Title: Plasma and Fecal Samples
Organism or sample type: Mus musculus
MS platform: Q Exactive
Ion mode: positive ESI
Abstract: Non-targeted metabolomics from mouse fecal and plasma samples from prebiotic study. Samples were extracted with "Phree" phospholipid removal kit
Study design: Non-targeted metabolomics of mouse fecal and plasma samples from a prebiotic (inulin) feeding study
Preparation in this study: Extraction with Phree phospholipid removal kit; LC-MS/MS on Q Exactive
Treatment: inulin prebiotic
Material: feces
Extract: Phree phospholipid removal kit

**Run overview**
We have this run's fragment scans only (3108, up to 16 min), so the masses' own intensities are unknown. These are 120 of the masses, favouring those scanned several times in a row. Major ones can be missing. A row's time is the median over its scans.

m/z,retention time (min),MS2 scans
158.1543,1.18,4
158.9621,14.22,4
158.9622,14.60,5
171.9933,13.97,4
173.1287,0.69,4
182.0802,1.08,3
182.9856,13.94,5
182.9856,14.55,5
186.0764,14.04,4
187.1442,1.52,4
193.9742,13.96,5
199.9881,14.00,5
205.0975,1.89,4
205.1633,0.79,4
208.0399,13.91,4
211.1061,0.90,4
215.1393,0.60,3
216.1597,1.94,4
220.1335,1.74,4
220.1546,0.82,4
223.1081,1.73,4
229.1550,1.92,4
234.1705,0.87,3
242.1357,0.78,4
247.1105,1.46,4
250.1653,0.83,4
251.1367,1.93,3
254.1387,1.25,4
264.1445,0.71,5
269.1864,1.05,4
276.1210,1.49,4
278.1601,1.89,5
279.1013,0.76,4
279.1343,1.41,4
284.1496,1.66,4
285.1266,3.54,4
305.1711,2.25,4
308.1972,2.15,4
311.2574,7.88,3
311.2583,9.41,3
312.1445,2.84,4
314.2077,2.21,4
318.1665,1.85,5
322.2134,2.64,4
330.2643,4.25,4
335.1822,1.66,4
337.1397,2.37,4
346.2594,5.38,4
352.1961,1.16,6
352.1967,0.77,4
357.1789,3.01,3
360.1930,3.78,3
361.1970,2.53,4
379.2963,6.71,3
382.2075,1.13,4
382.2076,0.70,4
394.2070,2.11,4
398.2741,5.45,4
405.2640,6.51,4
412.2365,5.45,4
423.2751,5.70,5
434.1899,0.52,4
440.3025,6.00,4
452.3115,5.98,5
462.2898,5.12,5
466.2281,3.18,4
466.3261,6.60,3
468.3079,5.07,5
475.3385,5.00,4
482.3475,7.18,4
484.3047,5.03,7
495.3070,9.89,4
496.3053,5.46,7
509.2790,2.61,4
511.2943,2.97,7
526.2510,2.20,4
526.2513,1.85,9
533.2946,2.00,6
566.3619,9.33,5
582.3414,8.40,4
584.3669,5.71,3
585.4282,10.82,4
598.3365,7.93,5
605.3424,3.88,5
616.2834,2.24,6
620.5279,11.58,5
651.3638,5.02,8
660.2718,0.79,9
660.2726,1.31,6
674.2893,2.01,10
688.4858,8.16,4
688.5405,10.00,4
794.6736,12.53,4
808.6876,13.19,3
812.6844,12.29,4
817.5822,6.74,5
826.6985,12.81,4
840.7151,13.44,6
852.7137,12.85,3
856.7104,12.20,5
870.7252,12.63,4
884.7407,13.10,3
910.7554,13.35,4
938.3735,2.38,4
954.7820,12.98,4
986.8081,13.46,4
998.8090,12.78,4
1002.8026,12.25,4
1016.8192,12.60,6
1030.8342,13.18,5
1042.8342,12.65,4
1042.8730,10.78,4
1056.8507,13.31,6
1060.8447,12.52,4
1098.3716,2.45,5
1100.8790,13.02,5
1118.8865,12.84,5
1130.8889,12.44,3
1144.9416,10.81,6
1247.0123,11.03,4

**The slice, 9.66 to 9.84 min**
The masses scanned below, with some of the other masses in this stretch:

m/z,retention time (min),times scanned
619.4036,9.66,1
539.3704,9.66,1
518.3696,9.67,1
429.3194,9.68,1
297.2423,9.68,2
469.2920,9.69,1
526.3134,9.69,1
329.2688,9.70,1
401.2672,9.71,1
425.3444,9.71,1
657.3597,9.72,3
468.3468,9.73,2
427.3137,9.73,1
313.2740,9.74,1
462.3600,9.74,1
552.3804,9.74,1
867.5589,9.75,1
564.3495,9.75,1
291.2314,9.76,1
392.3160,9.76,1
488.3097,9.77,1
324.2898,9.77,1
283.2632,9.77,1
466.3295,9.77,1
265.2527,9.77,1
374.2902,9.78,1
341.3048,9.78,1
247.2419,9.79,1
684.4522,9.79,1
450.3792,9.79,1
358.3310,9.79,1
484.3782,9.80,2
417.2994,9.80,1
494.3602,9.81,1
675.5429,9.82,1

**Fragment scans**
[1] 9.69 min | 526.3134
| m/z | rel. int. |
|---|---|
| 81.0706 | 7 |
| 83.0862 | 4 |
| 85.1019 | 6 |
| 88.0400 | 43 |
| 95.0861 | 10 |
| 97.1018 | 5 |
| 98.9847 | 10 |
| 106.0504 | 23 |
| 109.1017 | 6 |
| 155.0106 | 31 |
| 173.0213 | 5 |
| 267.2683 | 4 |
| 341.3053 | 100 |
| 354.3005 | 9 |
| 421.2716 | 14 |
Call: C24H48NO9P, [M+H]+: LPS 18:0 or an isomer (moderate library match).
Peaks: m/z 421.2716 C21H42O6P+; m/z 354.3005 C21H40NO3+; m/z 341.3053 C21H41O3+; m/z 267.2683 C18H35O+; m/z 173.0213 C3H10O6P+; m/z 155.0106 C3H8O5P+; m/z 109.1017 C8H13+; m/z 106.0504 C3H8NO3+; m/z 98.9847 H4O4P+; m/z 97.1018 C7H13+; m/z 95.0861 C7H11+

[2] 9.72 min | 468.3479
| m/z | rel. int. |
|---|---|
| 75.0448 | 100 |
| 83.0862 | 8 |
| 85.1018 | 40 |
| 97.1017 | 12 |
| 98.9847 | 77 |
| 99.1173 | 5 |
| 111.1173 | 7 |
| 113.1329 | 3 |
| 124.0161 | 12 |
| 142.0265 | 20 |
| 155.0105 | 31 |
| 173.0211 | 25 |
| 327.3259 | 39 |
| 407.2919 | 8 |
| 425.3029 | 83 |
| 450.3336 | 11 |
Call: A weak lead: LPE O-18:0, C23H50NO6P, [M+H]+.
Peaks: m/z 450.3336 C23H49NO5P+; m/z 425.3029 C21H46O6P+; m/z 407.2919 C21H44O5P+; m/z 327.3259 C21H43O2+; m/z 173.0211 C3H10O6P+; m/z 155.0105 C3H8O5P+; m/z 142.0265 C2H9NO4P+; m/z 124.0161 C2H7NO3P+; m/z 111.1173 C8H15+; m/z 99.1173 C7H15+; m/z 98.9847 H4O4P+; m/z 97.1017 C7H13+; m/z 85.1018 C6H13+; m/z 83.0862 C6H11+; m/z 75.0448 C3H7O2+

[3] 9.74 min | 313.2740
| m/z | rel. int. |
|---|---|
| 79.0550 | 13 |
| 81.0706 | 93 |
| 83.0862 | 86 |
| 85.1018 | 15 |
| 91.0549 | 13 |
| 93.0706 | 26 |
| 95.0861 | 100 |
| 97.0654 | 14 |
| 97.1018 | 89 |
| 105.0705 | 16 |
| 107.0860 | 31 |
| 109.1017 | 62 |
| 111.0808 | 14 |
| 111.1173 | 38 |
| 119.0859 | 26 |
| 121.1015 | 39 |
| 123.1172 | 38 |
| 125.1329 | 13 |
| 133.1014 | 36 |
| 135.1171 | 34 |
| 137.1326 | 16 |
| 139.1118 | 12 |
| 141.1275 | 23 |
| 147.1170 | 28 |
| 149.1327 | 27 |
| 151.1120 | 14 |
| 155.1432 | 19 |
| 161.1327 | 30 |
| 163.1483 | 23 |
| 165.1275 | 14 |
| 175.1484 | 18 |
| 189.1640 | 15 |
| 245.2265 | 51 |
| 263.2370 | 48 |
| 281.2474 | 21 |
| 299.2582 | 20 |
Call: The ion is C19H37O3+. Possibly formed in the source.
Peaks: m/z 299.2582 C18H35O3+; m/z 281.2474 C18H33O2+; m/z 263.2370 C18H31O+; m/z 245.2265 C18H29+; m/z 165.1275 C11H17O+; m/z 163.1483 C12H19+; m/z 161.1327 C12H17+; m/z 155.1432 C10H19O+; m/z 151.1120 C10H15O+; m/z 149.1327 C11H17+; m/z 147.1170 C11H15+; m/z 141.1275 C9H17O+; m/z 139.1118 C9H15O+; m/z 137.1326 C10H17+; m/z 135.1171 C10H15+; m/z 133.1014 C10H13+; m/z 125.1329 C9H17+; m/z 123.1172 C9H15+; m/z 121.1015 C9H13+; m/z 119.0859 C9H11+; m/z 111.1173 C8H15+; m/z 111.0808 C7H11O+; m/z 109.1017 C8H13+; m/z 107.0860 C8H11+; m/z 105.0705 C8H9+; m/z 97.1018 C7H13+; m/z 97.0654 C6H9O+; m/z 95.0861 C7H11+; m/z 93.0706 C7H9+; m/z 91.0549 C7H7+; m/z 85.1018 C6H13+; m/z 83.0862 C6H11+; m/z 81.0706 C6H9+; m/z 79.0550 C6H7+

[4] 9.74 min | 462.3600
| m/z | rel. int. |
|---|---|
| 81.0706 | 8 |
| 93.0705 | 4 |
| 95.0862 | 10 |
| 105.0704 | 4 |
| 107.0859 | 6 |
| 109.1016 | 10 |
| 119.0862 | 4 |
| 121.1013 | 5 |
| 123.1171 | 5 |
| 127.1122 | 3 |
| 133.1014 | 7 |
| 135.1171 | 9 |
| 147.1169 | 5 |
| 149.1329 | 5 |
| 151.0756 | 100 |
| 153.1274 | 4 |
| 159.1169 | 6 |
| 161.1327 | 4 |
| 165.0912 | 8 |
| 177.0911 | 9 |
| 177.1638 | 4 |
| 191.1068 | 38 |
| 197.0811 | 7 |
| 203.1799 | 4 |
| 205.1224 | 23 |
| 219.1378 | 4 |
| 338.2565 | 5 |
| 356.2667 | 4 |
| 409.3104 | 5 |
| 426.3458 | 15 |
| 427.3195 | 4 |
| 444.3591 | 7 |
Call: Likely formula C28H44O4 ([M+NH4]+, ion C28H48NO4+). Likely class: Prenol lipids.
Peaks: m/z 409.3104 C28H41O2+; m/z 205.1224 C13H17O2+; m/z 197.0811 C10H13O4+; m/z 191.1068 C12H15O2+; m/z 177.0911 C11H13O2+; m/z 165.0912 C10H13O2+; m/z 161.1327 C12H17+; m/z 159.1169 C12H15+; m/z 153.1274 C10H17O+; m/z 151.0756 C9H11O2+; m/z 149.1329 C11H17+; m/z 147.1169 C11H15+; m/z 135.1171 C10H15+; m/z 133.1014 C10H13+; m/z 123.1171 C9H15+; m/z 121.1013 C9H13+; m/z 109.1016 C8H13+; m/z 107.0859 C8H11+; m/z 105.0704 C8H9+; m/z 95.0862 C7H11+; m/z 81.0706 C6H9+

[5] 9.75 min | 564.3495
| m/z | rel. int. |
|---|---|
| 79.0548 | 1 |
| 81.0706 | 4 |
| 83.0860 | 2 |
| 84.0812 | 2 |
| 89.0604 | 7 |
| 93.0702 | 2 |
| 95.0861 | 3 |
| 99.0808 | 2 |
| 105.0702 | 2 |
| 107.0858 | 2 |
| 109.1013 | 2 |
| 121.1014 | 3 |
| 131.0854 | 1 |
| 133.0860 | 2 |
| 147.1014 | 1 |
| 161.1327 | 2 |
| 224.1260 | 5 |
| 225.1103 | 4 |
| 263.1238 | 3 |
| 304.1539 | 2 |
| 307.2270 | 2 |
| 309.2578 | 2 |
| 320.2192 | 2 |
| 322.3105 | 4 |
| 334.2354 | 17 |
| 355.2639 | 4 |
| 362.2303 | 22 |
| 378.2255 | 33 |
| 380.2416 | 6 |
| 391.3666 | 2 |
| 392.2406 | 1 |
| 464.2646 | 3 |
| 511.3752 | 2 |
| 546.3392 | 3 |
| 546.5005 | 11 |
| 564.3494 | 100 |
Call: Fragments with one fitting formula: 121.1014 C9H13+, 109.1013 C8H13+, 107.0858 C8H11+, 105.0702 C8H9+, 95.0861 C7H11+, 89.0604 C4H9O2+, 84.0812 C5H10N+, 83.0860 C6H11+, 81.0706 C6H9+. Commonly read as 89.0604 (polyethylene glycol unit), though other structures fit. Formula candidates: C26H50N3O10+ 0.08. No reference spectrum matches.

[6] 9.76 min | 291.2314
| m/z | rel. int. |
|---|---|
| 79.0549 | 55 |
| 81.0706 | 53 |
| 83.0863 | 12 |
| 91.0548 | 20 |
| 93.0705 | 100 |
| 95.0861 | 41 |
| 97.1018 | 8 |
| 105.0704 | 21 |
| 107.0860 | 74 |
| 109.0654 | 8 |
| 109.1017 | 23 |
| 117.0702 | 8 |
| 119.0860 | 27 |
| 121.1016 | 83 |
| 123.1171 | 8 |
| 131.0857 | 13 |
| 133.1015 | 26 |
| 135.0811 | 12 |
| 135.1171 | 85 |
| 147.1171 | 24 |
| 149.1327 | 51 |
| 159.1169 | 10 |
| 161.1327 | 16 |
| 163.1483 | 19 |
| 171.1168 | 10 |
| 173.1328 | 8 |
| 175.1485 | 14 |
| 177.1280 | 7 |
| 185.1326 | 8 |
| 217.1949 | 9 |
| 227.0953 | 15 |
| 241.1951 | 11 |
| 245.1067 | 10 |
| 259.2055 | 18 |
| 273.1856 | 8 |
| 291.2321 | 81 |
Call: The ion is C19H31O2+.
Peaks: m/z 291.2321 C19H31O2+ (precursor); m/z 259.2055 C18H27O+; m/z 241.1951 C18H25+; m/z 217.1949 C16H25+; m/z 177.1280 C12H17O+; m/z 175.1485 C13H19+; m/z 173.1328 C13H17+; m/z 163.1483 C12H19+; m/z 161.1327 C12H17+; m/z 159.1169 C12H15+; m/z 149.1327 C11H17+; m/z 147.1171 C11H15+; m/z 135.1171 C10H15+; m/z 135.0811 C9H11O+; m/z 133.1015 C10H13+; m/z 131.0857 C10H11+; m/z 123.1171 C9H15+; m/z 121.1016 C9H13+; m/z 119.0860 C9H11+; m/z 117.0702 C9H9+; m/z 109.1017 C8H13+; m/z 109.0654 C7H9O+; m/z 107.0860 C8H11+; m/z 105.0704 C8H9+; m/z 97.1018 C7H13+; m/z 95.0861 C7H11+; m/z 93.0705 C7H9+; m/z 91.0548 C7H7+; m/z 83.0863 C6H11+; m/z 81.0706 C6H9+; m/z 79.0549 C6H7+

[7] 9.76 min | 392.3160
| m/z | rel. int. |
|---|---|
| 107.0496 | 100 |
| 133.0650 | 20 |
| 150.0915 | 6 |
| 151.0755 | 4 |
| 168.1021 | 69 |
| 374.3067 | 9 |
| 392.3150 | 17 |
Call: Likely formula C24H41NO3 ([M+H]+, ion C24H42NO3+).
Candidates for C24H41NO3 [M+H]+, with the chance of each: 0.16 CCCCCCCCCCCCCCC(=O)NC(CO)Cc1ccc(O)cc1 (in silico); 0.84 not listed
Peaks: m/z 392.3150 C24H42NO3+ (precursor); m/z 374.3067 C24H40NO2+; m/z 168.1021 C9H14NO2+; m/z 151.0755 C9H11O2+; m/z 150.0915 C9H12NO+; m/z 133.0650 C9H9O+; m/z 107.0496 C7H7O+

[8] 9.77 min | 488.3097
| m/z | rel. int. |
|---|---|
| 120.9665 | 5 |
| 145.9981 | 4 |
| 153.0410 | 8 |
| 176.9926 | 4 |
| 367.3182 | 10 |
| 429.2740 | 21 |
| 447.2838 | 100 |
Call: A weak lead: LPE O-18:1, C23H48NO6P, [M+Na]+. This scan alone may not settle the call.
Peaks: m/z 447.2838 C21H45NaO6P+; m/z 429.2740 C21H43NaO5P+; m/z 367.3182 C21H44NaO3+; m/z 145.9981 C2H6NNaO3P+

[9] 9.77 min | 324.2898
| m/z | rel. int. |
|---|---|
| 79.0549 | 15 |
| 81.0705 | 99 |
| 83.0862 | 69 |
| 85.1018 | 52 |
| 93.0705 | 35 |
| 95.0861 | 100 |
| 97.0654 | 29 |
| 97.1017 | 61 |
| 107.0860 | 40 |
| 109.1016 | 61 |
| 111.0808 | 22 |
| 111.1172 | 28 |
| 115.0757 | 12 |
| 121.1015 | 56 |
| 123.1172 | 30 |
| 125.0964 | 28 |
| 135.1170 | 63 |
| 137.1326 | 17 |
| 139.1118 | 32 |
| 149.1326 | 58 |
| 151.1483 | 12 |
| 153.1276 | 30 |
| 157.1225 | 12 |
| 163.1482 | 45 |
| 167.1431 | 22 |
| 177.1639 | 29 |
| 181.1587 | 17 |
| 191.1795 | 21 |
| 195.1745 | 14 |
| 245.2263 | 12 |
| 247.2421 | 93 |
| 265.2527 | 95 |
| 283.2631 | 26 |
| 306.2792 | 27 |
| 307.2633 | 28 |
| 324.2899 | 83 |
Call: The ion is C20H38NO2+.
Peaks: m/z 324.2899 C20H38NO2+ (precursor); m/z 307.2633 C20H35O2+; m/z 306.2792 C20H36NO+; m/z 283.2631 C18H35O2+; m/z 265.2527 C18H33O+; m/z 247.2421 C18H31+; m/z 245.2263 C18H29+; m/z 195.1745 C13H23O+; m/z 191.1795 C14H23+; m/z 181.1587 C12H21O+; m/z 177.1639 C13H21+; m/z 167.1431 C11H19O+; m/z 163.1482 C12H19+; m/z 157.1225 C9H17O2+; m/z 153.1276 C10H17O+; m/z 151.1483 C11H19+; m/z 149.1326 C11H17+; m/z 139.1118 C9H15O+; m/z 137.1326 C10H17+; m/z 135.1170 C10H15+; m/z 125.0964 C8H13O+; m/z 123.1172 C9H15+; m/z 121.1015 C9H13+; m/z 115.0757 C6H11O2+; m/z 111.1172 C8H15+; m/z 111.0808 C7H11O+; m/z 109.1016 C8H13+; m/z 107.0860 C8H11+; m/z 97.1017 C7H13+; m/z 97.0654 C6H9O+; m/z 95.0861 C7H11+; m/z 93.0705 C7H9+; m/z 85.1018 C6H13+; m/z 83.0862 C6H11+; m/z 81.0705 C6H9+; m/z 79.0549 C6H7+

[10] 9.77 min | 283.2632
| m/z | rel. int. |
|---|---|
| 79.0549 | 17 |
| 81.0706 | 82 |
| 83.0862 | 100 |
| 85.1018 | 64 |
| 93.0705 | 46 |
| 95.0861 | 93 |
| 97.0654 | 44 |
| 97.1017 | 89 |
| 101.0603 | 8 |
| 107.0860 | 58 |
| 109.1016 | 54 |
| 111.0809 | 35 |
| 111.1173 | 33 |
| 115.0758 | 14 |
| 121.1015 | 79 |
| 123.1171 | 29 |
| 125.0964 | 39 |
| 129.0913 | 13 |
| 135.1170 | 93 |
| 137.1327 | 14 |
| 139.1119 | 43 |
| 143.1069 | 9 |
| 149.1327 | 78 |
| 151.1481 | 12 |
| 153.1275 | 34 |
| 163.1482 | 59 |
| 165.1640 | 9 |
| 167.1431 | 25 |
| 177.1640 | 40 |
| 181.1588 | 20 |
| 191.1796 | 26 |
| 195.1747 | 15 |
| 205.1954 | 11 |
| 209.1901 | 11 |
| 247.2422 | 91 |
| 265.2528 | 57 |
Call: The ion is C18H35O2+.
Peaks: m/z 265.2528 C18H33O+; m/z 247.2422 C18H31+; m/z 209.1901 C14H25O+; m/z 205.1954 C15H25+; m/z 195.1747 C13H23O+; m/z 181.1588 C12H21O+; m/z 167.1431 C11H19O+; m/z 165.1640 C12H21+; m/z 153.1275 C10H17O+; m/z 151.1481 C11H19+; m/z 149.1327 C11H17+; m/z 143.1069 C8H15O2+; m/z 139.1119 C9H15O+; m/z 137.1327 C10H17+; m/z 135.1170 C10H15+; m/z 129.0913 C7H13O2+; m/z 125.0964 C8H13O+; m/z 123.1171 C9H15+; m/z 121.1015 C9H13+; m/z 115.0758 C6H11O2+; m/z 111.1173 C8H15+; m/z 111.0809 C7H11O+; m/z 109.1016 C8H13+; m/z 107.0860 C8H11+; m/z 101.0603 C5H9O2+; m/z 97.1017 C7H13+; m/z 97.0654 C6H9O+; m/z 95.0861 C7H11+; m/z 93.0705 C7H9+; m/z 85.1018 C6H13+; m/z 83.0862 C6H11+; m/z 81.0706 C6H9+; m/z 79.0549 C6H7+

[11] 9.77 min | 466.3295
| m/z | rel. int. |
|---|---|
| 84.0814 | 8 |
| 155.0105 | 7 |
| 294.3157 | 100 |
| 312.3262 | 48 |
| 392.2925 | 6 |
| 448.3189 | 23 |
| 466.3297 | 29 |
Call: Elutes with scan 8, and together they fit one molecule, C23H48NO6P, as [M+Na]+ there and [M+H]+ here. The ion is then C23H49NO6P+.
Peaks: m/z 466.3297 C23H49NO6P+ (precursor); m/z 448.3189 C23H47NO5P+; m/z 392.2925 C20H43NO4P+; m/z 312.3262 C20H42NO+; m/z 294.3157 C20H40N+; m/z 155.0105 C3H8O5P+; m/z 84.0814 C5H10N+

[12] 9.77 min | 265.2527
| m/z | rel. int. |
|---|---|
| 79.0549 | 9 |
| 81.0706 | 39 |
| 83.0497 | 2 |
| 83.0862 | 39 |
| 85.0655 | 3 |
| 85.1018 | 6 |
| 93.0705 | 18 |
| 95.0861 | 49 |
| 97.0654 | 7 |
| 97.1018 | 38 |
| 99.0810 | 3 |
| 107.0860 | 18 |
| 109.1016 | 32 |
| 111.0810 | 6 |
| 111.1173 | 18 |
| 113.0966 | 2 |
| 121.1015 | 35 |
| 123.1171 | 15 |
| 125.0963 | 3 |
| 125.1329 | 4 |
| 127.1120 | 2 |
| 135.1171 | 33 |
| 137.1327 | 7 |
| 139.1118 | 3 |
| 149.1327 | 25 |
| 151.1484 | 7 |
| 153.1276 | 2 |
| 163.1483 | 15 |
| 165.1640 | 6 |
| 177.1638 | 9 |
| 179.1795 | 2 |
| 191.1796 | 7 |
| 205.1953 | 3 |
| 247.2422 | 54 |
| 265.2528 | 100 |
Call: The ion is C18H33O+.
Peaks: m/z 265.2528 C18H33O+ (precursor); m/z 247.2422 C18H31+; m/z 205.1953 C15H25+; m/z 191.1796 C14H23+; m/z 177.1638 C13H21+; m/z 165.1640 C12H21+; m/z 163.1483 C12H19+; m/z 151.1484 C11H19+; m/z 149.1327 C11H17+; m/z 139.1118 C9H15O+; m/z 137.1327 C10H17+; m/z 135.1171 C10H15+; m/z 125.1329 C9H17+; m/z 125.0963 C8H13O+; m/z 123.1171 C9H15+; m/z 121.1015 C9H13+; m/z 111.1173 C8H15+; m/z 111.0810 C7H11O+; m/z 109.1016 C8H13+; m/z 107.0860 C8H11+; m/z 99.0810 C6H11O+; m/z 97.1018 C7H13+; m/z 97.0654 C6H9O+; m/z 95.0861 C7H11+; m/z 93.0705 C7H9+; m/z 85.1018 C6H13+; m/z 85.0655 C5H9O+; m/z 83.0862 C6H11+; m/z 81.0706 C6H9+; m/z 79.0549 C6H7+

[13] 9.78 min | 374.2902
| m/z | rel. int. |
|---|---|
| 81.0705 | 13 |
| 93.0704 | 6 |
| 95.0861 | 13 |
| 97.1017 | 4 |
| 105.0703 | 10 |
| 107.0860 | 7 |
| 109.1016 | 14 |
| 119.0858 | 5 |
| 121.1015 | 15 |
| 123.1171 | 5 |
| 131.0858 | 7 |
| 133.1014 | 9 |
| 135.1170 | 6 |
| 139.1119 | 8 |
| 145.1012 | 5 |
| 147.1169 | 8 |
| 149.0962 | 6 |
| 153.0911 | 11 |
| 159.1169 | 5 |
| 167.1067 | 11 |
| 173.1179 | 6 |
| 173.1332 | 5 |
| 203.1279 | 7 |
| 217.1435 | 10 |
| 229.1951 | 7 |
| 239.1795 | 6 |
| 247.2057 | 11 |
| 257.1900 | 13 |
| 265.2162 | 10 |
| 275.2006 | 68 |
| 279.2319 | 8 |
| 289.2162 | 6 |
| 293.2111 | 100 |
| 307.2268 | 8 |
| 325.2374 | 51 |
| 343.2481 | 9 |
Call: Likely formula C20H36O5 ([M+NH4]+, ion C20H40NO5+).
Peaks: m/z 343.2481 C19H35O5+; m/z 325.2374 C19H33O4+; m/z 307.2268 C19H31O3+; m/z 293.2111 C18H29O3+; m/z 289.2162 C19H29O2+; m/z 279.2319 C18H31O2+; m/z 275.2006 C18H27O2+; m/z 265.2162 C17H29O2+; m/z 257.1900 C18H25O+; m/z 247.2057 C17H27O+; m/z 229.1951 C17H25+; m/z 217.1435 C11H21O4+; m/z 203.1279 C10H19O4+; m/z 173.1332 C13H17+; m/z 173.1179 C9H17O3+; m/z 167.1067 C10H15O2+; m/z 159.1169 C12H15+; m/z 153.0911 C9H13O2+; m/z 149.0962 C10H13O+; m/z 147.1169 C11H15+; m/z 145.1012 C11H13+; m/z 139.1119 C9H15O+; m/z 135.1170 C10H15+; m/z 133.1014 C10H13+; m/z 131.0858 C10H11+; m/z 123.1171 C9H15+; m/z 121.1015 C9H13+; m/z 119.0858 C9H11+; m/z 109.1016 C8H13+; m/z 107.0860 C8H11+; m/z 105.0703 C8H9+; m/z 97.1017 C7H13+; m/z 95.0861 C7H11+; m/z 93.0704 C7H9+; m/z 81.0705 C6H9+

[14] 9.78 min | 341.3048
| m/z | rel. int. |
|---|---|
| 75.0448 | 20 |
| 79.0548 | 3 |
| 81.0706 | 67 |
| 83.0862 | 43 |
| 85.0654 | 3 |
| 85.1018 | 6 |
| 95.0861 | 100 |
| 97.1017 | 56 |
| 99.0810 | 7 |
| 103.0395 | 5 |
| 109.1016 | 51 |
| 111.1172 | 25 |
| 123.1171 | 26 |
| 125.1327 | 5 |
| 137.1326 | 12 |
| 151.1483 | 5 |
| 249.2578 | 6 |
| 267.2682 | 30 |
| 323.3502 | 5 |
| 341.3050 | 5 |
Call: The ion is C21H41O3+.
Peaks: m/z 341.3050 C21H41O3+ (precursor); m/z 267.2682 C18H35O+; m/z 249.2578 C18H33+; m/z 151.1483 C11H19+; m/z 137.1326 C10H17+; m/z 125.1327 C9H17+; m/z 123.1171 C9H15+; m/z 111.1172 C8H15+; m/z 109.1016 C8H13+; m/z 103.0395 C4H7O3+; m/z 99.0810 C6H11O+; m/z 97.1017 C7H13+; m/z 95.0861 C7H11+; m/z 85.1018 C6H13+; m/z 83.0862 C6H11+; m/z 81.0706 C6H9+; m/z 75.0448 C3H7O2+

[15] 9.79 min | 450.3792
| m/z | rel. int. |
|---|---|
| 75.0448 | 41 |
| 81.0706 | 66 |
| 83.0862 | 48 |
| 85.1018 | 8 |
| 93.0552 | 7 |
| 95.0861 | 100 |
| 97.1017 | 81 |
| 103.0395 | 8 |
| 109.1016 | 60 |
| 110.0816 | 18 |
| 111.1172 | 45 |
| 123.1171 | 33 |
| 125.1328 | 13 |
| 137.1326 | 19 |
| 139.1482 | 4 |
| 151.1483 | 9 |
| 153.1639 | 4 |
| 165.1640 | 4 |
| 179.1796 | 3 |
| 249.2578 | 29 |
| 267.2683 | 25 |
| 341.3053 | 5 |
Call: Likely formula C24H48O6 ([M+NH4]+, ion C24H52NO6+).
Peaks: m/z 341.3053 C21H41O3+; m/z 165.1640 C12H21+; m/z 151.1483 C11H19+; m/z 137.1326 C10H17+; m/z 125.1328 C9H17+; m/z 123.1171 C9H15+; m/z 111.1172 C8H15+; m/z 109.1016 C8H13+; m/z 103.0395 C4H7O3+; m/z 97.1017 C7H13+; m/z 95.0861 C7H11+; m/z 93.0552 C3H9O3+; m/z 85.1018 C6H13+; m/z 83.0862 C6H11+; m/z 81.0706 C6H9+; m/z 75.0448 C3H7O2+

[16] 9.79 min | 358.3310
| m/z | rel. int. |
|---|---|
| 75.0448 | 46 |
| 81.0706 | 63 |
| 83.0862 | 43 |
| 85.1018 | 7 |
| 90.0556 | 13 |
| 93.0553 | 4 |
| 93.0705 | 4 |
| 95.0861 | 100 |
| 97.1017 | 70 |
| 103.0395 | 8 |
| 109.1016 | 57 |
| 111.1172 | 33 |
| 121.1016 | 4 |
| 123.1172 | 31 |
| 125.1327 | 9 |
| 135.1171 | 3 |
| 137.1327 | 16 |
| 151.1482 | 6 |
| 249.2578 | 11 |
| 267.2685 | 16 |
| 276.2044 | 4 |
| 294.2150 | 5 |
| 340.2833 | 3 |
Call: The ion is C21H44NO3+.
Peaks: m/z 267.2685 C18H35O+; m/z 249.2578 C18H33+; m/z 151.1482 C11H19+; m/z 137.1327 C10H17+; m/z 125.1327 C9H17+; m/z 123.1172 C9H15+; m/z 111.1172 C8H15+; m/z 109.1016 C8H13+; m/z 103.0395 C4H7O3+; m/z 97.1017 C7H13+; m/z 95.0861 C7H11+; m/z 85.1018 C6H13+; m/z 83.0862 C6H11+; m/z 81.0706 C6H9+; m/z 75.0448 C3H7O2+

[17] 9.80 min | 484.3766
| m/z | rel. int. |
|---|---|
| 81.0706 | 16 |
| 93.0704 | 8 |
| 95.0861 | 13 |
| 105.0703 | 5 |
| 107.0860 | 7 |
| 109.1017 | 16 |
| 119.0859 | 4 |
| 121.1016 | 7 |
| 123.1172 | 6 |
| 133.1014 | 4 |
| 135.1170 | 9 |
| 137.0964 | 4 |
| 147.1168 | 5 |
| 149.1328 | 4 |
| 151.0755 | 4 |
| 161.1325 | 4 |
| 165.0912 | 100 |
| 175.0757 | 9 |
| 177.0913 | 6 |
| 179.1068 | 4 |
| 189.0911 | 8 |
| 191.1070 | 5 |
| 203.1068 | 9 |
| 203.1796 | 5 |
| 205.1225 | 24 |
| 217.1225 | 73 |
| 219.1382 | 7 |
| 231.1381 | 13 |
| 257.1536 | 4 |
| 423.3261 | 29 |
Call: Tentative composition C31H50NO3+.
Peaks: m/z 423.3261 C29H43O2+; m/z 231.1381 C15H19O2+; m/z 219.1382 C14H19O2+; m/z 217.1225 C14H17O2+; m/z 205.1225 C13H17O2+; m/z 203.1796 C15H23+; m/z 203.1068 C13H15O2+; m/z 191.1070 C12H15O2+; m/z 189.0911 C12H13O2+; m/z 177.0913 C11H13O2+; m/z 175.0757 C11H11O2+; m/z 165.0912 C10H13O2+; m/z 149.1328 C11H17+; m/z 147.1168 C11H15+; m/z 135.1170 C10H15+; m/z 133.1014 C10H13+; m/z 123.1172 C9H15+; m/z 121.1016 C9H13+; m/z 119.0859 C9H11+; m/z 109.1017 C8H13+; m/z 107.0860 C8H11+; m/z 105.0703 C8H9+; m/z 95.0861 C7H11+; m/z 93.0704 C7H9+; m/z 81.0706 C6H9+

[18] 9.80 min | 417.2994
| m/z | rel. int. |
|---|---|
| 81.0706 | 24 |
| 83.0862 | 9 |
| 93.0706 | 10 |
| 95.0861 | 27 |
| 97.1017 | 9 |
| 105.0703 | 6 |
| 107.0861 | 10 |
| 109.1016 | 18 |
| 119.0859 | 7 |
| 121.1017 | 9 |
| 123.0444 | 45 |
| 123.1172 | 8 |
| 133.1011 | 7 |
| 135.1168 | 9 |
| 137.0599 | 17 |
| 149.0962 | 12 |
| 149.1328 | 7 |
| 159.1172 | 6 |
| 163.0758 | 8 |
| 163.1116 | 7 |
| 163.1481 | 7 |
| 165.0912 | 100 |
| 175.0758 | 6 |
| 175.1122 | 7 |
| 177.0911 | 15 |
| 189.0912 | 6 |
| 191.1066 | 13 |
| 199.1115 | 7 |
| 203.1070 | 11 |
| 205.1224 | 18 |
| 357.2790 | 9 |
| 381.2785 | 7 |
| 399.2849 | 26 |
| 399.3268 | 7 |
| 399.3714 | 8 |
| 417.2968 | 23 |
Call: Tentative composition C26H41O4+.
Peaks: m/z 417.2968 C26H41O4+ (precursor); m/z 381.2785 C26H37O2+; m/z 357.2790 C24H37O2+; m/z 205.1224 C13H17O2+; m/z 203.1070 C13H15O2+; m/z 199.1115 C14H15O+; m/z 191.1066 C12H15O2+; m/z 189.0912 C12H13O2+; m/z 177.0911 C11H13O2+; m/z 175.1122 C12H15O+; m/z 175.0758 C11H11O2+; m/z 165.0912 C10H13O2+; m/z 163.1481 C12H19+; m/z 163.1116 C11H15O+; m/z 163.0758 C10H11O2+; m/z 159.1172 C12H15+; m/z 149.1328 C11H17+; m/z 149.0962 C10H13O+; m/z 137.0599 C8H9O2+; m/z 135.1168 C10H15+; m/z 133.1011 C10H13+; m/z 123.1172 C9H15+; m/z 123.0444 C7H7O2+; m/z 121.1017 C9H13+; m/z 119.0859 C9H11+; m/z 109.1016 C8H13+; m/z 107.0861 C8H11+; m/z 105.0703 C8H9+; m/z 97.1017 C7H13+; m/z 95.0861 C7H11+; m/z 93.0706 C7H9+; m/z 83.0862 C6H11+; m/z 81.0706 C6H9+

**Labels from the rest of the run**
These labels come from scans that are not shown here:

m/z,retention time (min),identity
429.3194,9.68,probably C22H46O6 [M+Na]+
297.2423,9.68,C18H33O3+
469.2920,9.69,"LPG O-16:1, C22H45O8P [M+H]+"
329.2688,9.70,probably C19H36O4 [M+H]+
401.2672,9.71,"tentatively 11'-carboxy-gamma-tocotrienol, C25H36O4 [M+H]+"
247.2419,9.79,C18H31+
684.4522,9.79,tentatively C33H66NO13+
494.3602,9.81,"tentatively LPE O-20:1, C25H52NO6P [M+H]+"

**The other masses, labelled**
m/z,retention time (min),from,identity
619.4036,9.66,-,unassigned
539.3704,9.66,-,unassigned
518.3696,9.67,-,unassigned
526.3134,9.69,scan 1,"tentatively LPS 18:0 or an isomer, C24H48NO9P [M+H]+"
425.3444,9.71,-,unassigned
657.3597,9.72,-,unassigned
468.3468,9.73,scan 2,"tentatively LPE O-18:0, C23H50NO6P [M+H]+"
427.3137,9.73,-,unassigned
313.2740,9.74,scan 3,C19H37O3+
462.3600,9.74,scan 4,probably C28H44O4 [M+NH4]+
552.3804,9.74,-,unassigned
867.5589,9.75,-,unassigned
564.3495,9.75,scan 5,unassigned
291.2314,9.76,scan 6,C19H31O2+
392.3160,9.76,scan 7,probably C24H41NO3 [M+H]+
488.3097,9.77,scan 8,"tentatively LPE O-18:1, C23H48NO6P [M+Na]+"
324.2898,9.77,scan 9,C20H38NO2+
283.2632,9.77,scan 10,C18H35O2+
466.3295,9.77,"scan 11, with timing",probably [M+H]+ of the molecule that gives 488.3097 (tentatively LPE O-18:1)
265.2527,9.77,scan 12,C18H33O+
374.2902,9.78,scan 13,probably C20H36O5 [M+NH4]+
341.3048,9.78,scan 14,C21H41O3+
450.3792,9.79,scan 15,probably C24H48O6 [M+NH4]+
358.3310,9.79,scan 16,C21H44NO3+
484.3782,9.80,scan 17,tentatively C31H50NO3+
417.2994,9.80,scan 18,tentatively C26H41O4+
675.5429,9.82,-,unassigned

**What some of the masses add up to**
- At 9.77 min, 2 masses probably come from one molecule, tentatively LPE O-18:1 (C23H48NO6P): 488.3097 [M+Na]+ and 466.3295 [M+H]+.